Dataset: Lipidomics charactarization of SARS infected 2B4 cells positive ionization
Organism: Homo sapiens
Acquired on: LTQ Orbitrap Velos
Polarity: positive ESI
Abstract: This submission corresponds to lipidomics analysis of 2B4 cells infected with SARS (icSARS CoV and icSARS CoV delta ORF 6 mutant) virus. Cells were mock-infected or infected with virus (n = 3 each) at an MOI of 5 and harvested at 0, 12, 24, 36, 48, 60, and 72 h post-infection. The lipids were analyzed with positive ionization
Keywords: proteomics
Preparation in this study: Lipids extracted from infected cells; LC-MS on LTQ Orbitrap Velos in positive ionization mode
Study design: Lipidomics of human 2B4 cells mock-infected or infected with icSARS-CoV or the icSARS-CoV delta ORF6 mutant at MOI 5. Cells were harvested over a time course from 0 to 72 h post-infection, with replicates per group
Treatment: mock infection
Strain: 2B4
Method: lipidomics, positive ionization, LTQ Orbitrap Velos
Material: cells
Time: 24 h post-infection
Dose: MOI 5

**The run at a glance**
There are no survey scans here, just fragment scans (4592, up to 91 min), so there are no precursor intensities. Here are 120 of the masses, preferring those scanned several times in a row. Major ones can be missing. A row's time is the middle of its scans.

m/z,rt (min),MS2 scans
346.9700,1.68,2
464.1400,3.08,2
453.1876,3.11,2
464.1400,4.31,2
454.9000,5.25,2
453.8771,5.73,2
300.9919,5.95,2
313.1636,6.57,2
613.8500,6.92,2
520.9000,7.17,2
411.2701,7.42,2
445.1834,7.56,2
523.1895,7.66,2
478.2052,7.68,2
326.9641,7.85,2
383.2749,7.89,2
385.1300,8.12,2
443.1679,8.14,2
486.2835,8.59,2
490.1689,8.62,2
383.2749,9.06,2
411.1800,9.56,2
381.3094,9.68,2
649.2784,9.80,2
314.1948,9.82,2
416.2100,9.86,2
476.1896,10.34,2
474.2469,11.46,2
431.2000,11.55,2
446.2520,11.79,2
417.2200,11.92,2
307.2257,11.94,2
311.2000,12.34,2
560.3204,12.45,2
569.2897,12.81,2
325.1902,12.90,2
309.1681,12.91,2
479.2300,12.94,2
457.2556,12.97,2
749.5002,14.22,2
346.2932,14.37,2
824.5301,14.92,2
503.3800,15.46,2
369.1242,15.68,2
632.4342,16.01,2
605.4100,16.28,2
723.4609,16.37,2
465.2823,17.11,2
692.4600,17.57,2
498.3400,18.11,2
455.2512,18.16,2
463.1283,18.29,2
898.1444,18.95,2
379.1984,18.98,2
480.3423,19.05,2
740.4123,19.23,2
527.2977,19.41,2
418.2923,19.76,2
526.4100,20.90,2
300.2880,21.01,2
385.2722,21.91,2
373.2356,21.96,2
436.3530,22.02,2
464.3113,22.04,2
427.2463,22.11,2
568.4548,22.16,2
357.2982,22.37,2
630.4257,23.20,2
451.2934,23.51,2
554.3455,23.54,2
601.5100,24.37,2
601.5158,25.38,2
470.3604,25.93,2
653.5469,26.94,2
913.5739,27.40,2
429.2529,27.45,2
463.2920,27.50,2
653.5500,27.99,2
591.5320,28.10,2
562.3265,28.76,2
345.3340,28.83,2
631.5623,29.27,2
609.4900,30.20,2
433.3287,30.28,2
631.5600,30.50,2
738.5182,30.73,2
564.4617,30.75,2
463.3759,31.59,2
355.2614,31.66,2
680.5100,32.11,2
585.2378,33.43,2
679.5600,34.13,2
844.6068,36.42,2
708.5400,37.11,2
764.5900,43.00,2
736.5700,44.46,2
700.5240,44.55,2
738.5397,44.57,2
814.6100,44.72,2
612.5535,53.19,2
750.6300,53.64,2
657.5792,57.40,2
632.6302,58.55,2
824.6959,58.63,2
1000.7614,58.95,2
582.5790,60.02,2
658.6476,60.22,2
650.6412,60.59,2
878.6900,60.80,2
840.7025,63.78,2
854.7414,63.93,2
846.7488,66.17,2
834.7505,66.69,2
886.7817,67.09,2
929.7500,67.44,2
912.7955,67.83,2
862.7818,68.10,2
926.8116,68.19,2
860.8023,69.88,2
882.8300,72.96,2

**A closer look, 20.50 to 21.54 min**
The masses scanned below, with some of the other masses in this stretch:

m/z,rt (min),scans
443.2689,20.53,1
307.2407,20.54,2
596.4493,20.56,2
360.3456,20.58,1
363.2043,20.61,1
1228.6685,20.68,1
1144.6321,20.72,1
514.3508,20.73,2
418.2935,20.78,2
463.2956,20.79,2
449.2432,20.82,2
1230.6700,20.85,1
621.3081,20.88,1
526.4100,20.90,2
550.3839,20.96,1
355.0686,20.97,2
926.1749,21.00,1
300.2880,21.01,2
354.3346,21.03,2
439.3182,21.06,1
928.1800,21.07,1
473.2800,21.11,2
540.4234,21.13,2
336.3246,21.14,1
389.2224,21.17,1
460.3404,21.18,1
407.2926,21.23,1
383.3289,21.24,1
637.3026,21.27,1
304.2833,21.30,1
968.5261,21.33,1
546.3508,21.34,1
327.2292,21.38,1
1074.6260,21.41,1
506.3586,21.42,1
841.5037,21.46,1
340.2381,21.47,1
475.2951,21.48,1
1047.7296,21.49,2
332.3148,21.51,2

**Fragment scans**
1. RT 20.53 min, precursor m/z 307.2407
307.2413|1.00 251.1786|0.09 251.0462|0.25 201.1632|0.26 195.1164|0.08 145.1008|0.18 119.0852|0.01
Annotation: Losses from the precursor: C4H8 to 251.1786. Small ions: 145.1008 C11H13+.

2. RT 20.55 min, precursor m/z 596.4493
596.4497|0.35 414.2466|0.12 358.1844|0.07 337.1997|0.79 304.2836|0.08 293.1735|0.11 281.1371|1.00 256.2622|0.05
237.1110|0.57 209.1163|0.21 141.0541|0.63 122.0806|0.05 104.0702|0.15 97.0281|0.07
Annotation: Small ions: 141.0541 C7H9O3+, 122.0806 C4H12NO3+, 104.0702 C4H10NO2+, 97.0281 C5H5O2+.

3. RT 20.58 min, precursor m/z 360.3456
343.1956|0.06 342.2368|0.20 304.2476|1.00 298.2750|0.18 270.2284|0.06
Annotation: Ion formula probably C21H46NO3+. A better scan would help confirm this. Some main peaks are unassigned, so the spectrum may be mixed.

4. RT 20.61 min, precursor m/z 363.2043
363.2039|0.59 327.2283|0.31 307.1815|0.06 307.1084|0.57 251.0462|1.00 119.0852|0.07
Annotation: Losses from the precursor: HCl to 327.2283. Small ions: 119.0852 C9H11+.

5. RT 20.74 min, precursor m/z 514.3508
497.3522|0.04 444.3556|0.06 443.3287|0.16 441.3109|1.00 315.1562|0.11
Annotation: Ion formula probably C31H48NO5+. A better scan would help confirm this. Some main peaks are unassigned, so the spectrum may be mixed.

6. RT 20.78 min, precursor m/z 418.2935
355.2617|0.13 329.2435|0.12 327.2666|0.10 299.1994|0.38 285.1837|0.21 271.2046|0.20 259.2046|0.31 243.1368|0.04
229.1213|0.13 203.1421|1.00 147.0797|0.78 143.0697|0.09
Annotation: The ion is C25H40NO4+. (p = 0.93).
Assigned peaks: 143.0697 C7H11O3+; 147.0797 C10H11O+; 203.1421 C14H19O+; 229.1213 C15H17O2+; 243.1368 C16H19O2+; 259.2046 C18H27O+; 271.2046 C19H27O+; 285.1837 C19H25O2+; 299.1994 C20H27O2+; 327.2666 C23H35O+; 355.2617 C24H35O2+

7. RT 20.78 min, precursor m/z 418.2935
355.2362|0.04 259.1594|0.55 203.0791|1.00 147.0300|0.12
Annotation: The ion is C25H40NO4+. A better scan would help confirm this. Some main peaks are unassigned, so the spectrum may be mixed.

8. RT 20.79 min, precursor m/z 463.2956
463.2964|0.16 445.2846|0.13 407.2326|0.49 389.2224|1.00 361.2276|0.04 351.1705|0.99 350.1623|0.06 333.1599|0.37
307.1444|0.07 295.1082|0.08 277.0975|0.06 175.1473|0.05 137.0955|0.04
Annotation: Losses from the precursor: H2O to 445.2846, C4H8 to 407.2326. Candidate ion formulas, none certain: C27H44O4P+ 0.36.

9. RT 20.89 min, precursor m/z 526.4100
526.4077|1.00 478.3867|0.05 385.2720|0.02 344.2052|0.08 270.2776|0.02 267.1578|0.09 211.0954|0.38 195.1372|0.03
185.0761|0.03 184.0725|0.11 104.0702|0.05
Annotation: Small ions: 104.0702 C4H10NO2+. Candidate ion formulas, none certain: C30H56NO6+ 0.15.

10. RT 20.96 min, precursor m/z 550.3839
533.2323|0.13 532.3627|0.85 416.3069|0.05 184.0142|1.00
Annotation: Ion formula probably C28H57NO7P+. (p = 0.72).
Assigned peaks: 184.0142 C7H7NO3P+

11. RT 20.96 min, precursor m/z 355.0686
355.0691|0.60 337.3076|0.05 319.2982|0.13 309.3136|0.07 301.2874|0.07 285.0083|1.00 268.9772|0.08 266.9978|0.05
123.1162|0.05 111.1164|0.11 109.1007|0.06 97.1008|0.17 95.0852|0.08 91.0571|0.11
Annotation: Reads as siloxane background ion. A better scan would help confirm this. (p = 0.93)

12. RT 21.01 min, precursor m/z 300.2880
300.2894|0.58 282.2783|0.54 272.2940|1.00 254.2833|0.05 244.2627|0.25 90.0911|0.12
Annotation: C18H38NO2+; most likely C18H37NO2 as [M+H]+. No structure assigned. (p = 0.99).
Assigned peaks: 90.0911 C4H12NO+; 244.2627 C15H34NO+; 254.2833 C17H36N+; 272.2940 C17H38NO+; 282.2783 C18H36NO+; 300.2894 C18H38NO2+ precursor

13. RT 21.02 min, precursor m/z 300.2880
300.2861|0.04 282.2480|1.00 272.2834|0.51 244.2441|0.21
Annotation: Ion formula probably C18H38NO2+. Some main peaks are unassigned, so the spectrum may be mixed.

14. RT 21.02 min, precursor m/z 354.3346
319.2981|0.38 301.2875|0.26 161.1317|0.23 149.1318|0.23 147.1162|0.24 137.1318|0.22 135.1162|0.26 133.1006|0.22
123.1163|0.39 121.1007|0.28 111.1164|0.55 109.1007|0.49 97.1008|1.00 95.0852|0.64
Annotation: The ion is C22H44NO2+. (p = 0.99).
Assigned peaks: 95.0852 C7H11+; 97.1008 C7H13+; 109.1007 C8H13+; 111.1164 C8H15+; 121.1007 C9H13+; 123.1163 C9H15+; 133.1006 C10H13+; 135.1162 C10H15+; 137.1318 C10H17+; 147.1162 C11H15+; 149.1318 C11H17+; 161.1317 C12H17+; 301.2875 C22H37+; 319.2981 C22H39O+

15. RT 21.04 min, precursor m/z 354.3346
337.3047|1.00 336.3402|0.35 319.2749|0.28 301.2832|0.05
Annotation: Ion formula probably C22H44NO2+. A better scan would help confirm this.

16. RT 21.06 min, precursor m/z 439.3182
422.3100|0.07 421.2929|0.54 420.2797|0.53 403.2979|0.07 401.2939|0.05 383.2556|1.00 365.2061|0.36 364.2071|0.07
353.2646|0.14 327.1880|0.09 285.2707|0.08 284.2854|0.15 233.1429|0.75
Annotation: Ion formula probably C29H43O3+. A better scan would help confirm this. Some main peaks are unassigned, so the spectrum may be mixed.

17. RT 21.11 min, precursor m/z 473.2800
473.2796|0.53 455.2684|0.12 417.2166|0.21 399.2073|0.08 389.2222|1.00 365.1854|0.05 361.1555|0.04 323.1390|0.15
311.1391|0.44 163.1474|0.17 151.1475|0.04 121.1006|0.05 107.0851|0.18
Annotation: Losses from the precursor: H2O to 455.2684, C4H8 to 417.2166. Candidate ion formulas, none certain: C28H42O4P+ 0.86. If right, neutral C28H41O4P, [M+H]+. If C28H42O4P+: fragment formulas: 455.2684 C28H40O3P+, 417.2166 C24H34O4P+, 399.2073 C24H32O3P+, 389.2222 C23H34O3P+, 365.1854 C20H30O4P+, 361.1555 C20H26O4P+, 323.1390 C17H24O4P+, 311.1391 C16H24O4P+, 163.1474 C12H19+, 151.1475 C11H19+, 121.1006 C9H13+, 107.0851 C8H11+.

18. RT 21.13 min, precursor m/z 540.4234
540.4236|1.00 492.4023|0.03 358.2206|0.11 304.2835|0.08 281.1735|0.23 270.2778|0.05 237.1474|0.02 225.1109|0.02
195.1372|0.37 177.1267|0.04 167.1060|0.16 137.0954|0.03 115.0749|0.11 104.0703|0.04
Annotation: Ion formula probably C31H58NO6+. (p = 0.88).
Assigned peaks: 104.0703 C4H10NO2+; 115.0749 C6H11O2+; 137.0954 C9H13O+; 167.1060 C10H15O2+; 177.1267 C12H17O+; 195.1372 C12H19O2+; 225.1109 C12H17O4+; 237.1474 C14H21O3+; 270.2778 C17H36NO+; 281.1735 C16H25O4+; 304.2835 C17H38NO3+; 358.2206 C18H32NO6+; 492.4023 C30H54NO4+; 540.4236 C31H58NO6+ precursor

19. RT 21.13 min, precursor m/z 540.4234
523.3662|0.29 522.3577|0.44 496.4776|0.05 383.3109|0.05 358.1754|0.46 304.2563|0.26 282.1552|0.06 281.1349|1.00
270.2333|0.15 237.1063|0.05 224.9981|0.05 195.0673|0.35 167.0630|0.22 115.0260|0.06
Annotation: Ion formula probably C31H58NO6+. A better scan would help confirm this.

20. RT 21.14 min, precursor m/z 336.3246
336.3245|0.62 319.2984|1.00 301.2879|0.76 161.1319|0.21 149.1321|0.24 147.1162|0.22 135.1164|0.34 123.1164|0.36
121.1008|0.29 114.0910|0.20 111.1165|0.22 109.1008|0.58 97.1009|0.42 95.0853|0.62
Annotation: Tentatively the lipid FA 22:2 amide (C22H41NO, [M+H]+). (p = 0.80).
Assigned peaks: 95.0853 C7H11+; 97.1009 C7H13+; 109.1008 C8H13+; 111.1165 C8H15+; 114.0910 C6H12NO+; 121.1008 C9H13+; 123.1164 C9H15+; 135.1164 C10H15+; 147.1162 C11H15+; 149.1321 C11H17+; 161.1319 C12H17+; 301.2879 C22H37+; 319.2984 C22H39O+; 336.3245 C22H42NO+ precursor

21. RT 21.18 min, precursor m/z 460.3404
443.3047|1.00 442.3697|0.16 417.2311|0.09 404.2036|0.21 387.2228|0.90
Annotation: Ion formula probably C28H46NO4+. A better scan would help confirm this. Some main peaks are unassigned, so the spectrum may be mixed.

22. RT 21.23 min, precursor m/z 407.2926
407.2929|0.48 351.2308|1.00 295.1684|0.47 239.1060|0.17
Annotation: Ion formula probably C28H39O2+. (p = 0.71).
Assigned peaks: 239.1060 C16H15O2+; 295.1684 C20H23O2+; 351.2308 C24H31O2+; 407.2929 C28H39O2+ precursor
Chance of each structure for C28H38O2 [M+H]+: CC(C)(C)c1cc2c(c(-c3c(O)c(C(C)(C)C)cc4c3CCCC4)c1O)CCCC2: 0.26; CC(C)=CC1=CC(=C2C=C(C(C)(C)C)C(=O)C(C(C)(C)C)=C2)C=C(C(C)(C)C)C1=O: 0.05; CC(C)C1=CC(=C=C2C=C(C(C)(C)C)C(=O)C(C(C)(C)C)=C2)C=C(C(C)(C)C)C1=O (in silico): 0.03; none of these: 0.66

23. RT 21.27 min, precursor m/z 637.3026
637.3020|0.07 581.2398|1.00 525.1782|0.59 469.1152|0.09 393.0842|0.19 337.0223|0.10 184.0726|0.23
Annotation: Tentatively CC(C)(C)c1ccc(OP2(=O)OCC3(CO2)COP(=O)(Oc2ccc(C(C)(C)C)cc2C(C)(C)C)OC3)c(C(C)(C)C)c1 (C33H50O8P2, [M+H]+). A better scan would help confirm this. (p = 0.60).
Assigned peaks: 337.0223 C11H15O8P2+; 393.0842 C15H23O8P2+; 469.1152 C21H27O8P2+; 525.1782 C25H35O8P2+; 581.2398 C29H43O8P2+; 637.3020 C33H51O8P2+ precursor
Chance of each structure for C33H50O8P2 [M+H]+: CC(C)(C)c1ccc(OP2(=O)OCC3(CO2)COP(=O)(Oc2ccc(C(C)(C)C)cc2C(C)(C)C)OC3)c(C(C)(C)C)c1: 0.60; none of these: 0.40

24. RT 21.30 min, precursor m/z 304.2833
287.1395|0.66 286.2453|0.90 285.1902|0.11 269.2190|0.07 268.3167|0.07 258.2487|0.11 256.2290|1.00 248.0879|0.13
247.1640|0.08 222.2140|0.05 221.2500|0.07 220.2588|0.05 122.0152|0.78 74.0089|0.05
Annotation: Ion formula probably C17H38NO3+. A better scan would help confirm this.

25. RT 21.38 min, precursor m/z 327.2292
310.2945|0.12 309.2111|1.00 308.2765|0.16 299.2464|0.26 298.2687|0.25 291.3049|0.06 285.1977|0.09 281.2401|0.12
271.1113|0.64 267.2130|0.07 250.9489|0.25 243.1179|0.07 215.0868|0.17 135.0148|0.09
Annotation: Ion formula probably C22H31O2+. A better scan would help confirm this. Some main peaks are unassigned, so the spectrum may be mixed.

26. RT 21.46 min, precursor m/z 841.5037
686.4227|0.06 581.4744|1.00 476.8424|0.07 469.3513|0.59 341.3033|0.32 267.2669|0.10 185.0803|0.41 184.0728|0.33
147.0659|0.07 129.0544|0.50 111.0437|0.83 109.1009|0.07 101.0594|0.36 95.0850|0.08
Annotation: Small ions: 147.0659 C7H7N4+, 129.0544 C6H9O3+, 111.0437 C6H7O2+, 109.1009 C8H13+, 101.0594 C5H9O2+, 95.0850 C7H11+.

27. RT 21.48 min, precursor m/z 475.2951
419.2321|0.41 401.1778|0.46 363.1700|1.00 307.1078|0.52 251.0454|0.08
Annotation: C28H44O4P+; most likely C28H43O4P as [M+H]+. No structure assigned. (p = 0.96). Class: Organic phosphoric acids and derivatives.
Assigned peaks: 251.0454 C12H12O4P+; 307.1078 C16H20O4P+; 363.1700 C20H28O4P+; 419.2321 C24H36O4P+
Chance of each structure for C28H43O4P [M+H]+: bis(2,4-ditert-butylphenyl) hydrogen phosphate, CC(C)(C)c1ccc(OP(=O)(O)Oc2ccc(C(C)(C)C)cc2C(C)(C)C)c(C(C)(C)C)c1: 0.35; none of these: 0.65

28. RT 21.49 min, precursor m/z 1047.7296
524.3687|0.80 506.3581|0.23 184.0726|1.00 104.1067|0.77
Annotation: The ion is C52H109N2O14P2+. (p = 0.99). Class: Glycerophospholipids.
Assigned peaks: 104.1067 C5H14NO+; 184.0726 C5H15NO4P+; 506.3581 C26H53NO6P+

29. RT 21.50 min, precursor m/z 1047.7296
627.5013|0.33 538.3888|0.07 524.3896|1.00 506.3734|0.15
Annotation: The ion is C52H109N2O14P2+. A better scan would help confirm this. Some main peaks are unassigned, so the spectrum may be mixed.

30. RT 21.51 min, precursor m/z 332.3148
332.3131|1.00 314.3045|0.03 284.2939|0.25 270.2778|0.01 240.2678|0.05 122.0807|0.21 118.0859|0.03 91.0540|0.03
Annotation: Ion formula probably C19H42NO3+. (p = 0.62).
Assigned peaks: 91.0540 C7H7+; 118.0859 C5H12NO2+; 122.0807 C4H12NO3+; 240.2678 C16H34N+; 270.2778 C17H36NO+; 284.2939 C18H38NO+; 314.3045 C19H40NO2+; 332.3131 C19H42NO3+ precursor

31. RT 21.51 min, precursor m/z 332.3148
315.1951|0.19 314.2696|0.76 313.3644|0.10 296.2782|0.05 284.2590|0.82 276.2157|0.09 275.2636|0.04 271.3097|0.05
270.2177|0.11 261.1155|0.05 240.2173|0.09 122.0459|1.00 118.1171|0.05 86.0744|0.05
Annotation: The ion is C19H42NO3+. A better scan would help confirm this.

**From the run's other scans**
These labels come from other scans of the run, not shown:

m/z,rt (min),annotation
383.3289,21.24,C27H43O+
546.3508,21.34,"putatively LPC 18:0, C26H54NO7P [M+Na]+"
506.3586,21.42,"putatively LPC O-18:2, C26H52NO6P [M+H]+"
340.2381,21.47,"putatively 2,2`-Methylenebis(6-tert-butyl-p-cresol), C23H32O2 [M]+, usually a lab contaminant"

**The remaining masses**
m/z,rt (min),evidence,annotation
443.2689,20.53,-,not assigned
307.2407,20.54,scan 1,not assigned
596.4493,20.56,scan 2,not assigned
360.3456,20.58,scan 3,tentatively C21H46NO3+ (the spectrum may be mixed)
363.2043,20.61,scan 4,not assigned
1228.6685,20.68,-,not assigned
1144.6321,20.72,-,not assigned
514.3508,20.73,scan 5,tentatively C31H48NO5+ (the spectrum may be mixed)
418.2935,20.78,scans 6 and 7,C25H40NO4+
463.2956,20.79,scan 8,not assigned
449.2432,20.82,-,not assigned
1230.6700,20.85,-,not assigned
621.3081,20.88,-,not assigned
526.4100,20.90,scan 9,not assigned
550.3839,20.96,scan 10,tentatively C28H57NO7P+
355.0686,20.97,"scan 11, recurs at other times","probably a siloxane background ion (perhaps background, or a peak's tail)"
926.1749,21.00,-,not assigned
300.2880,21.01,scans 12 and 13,probably C18H37NO2 [M+H]+
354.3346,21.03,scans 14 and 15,C22H44NO2+
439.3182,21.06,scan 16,tentatively C29H43O3+ (the spectrum may be mixed)
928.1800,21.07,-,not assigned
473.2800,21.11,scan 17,not assigned
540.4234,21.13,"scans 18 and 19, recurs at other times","tentatively C31H58NO6+ (perhaps background, or a peak's tail)"
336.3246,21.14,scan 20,"tentatively FA 22:2 amide, C22H41NO [M+H]+, usually a lab contaminant"
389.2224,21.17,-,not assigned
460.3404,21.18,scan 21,tentatively C28H46NO4+ (the spectrum may be mixed)
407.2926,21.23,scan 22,tentatively C28H39O2+
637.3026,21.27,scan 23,"tentatively CC(C)(C)c1ccc(OP2(=O)OCC3(CO2)COP(=O)(Oc2ccc(C(C)(C)C)cc2C(C)(C)C)OC3)c(C(C)(C)C)c1, C33H50O8P2 [M+H]+, usually a lab contaminant"
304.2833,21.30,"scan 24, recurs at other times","tentatively C17H38NO3+ (perhaps background, or a peak's tail)"
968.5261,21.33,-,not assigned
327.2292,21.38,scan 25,tentatively C22H31O2+ (the spectrum may be mixed)
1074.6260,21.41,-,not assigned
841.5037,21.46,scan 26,not assigned
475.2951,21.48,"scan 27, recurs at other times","probably C28H43O4P [M+H]+ (perhaps background, or a peak's tail)"
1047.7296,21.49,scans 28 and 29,C52H109N2O14P2+
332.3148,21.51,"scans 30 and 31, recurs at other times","tentatively C19H42NO3+ (perhaps background, or a peak's tail)"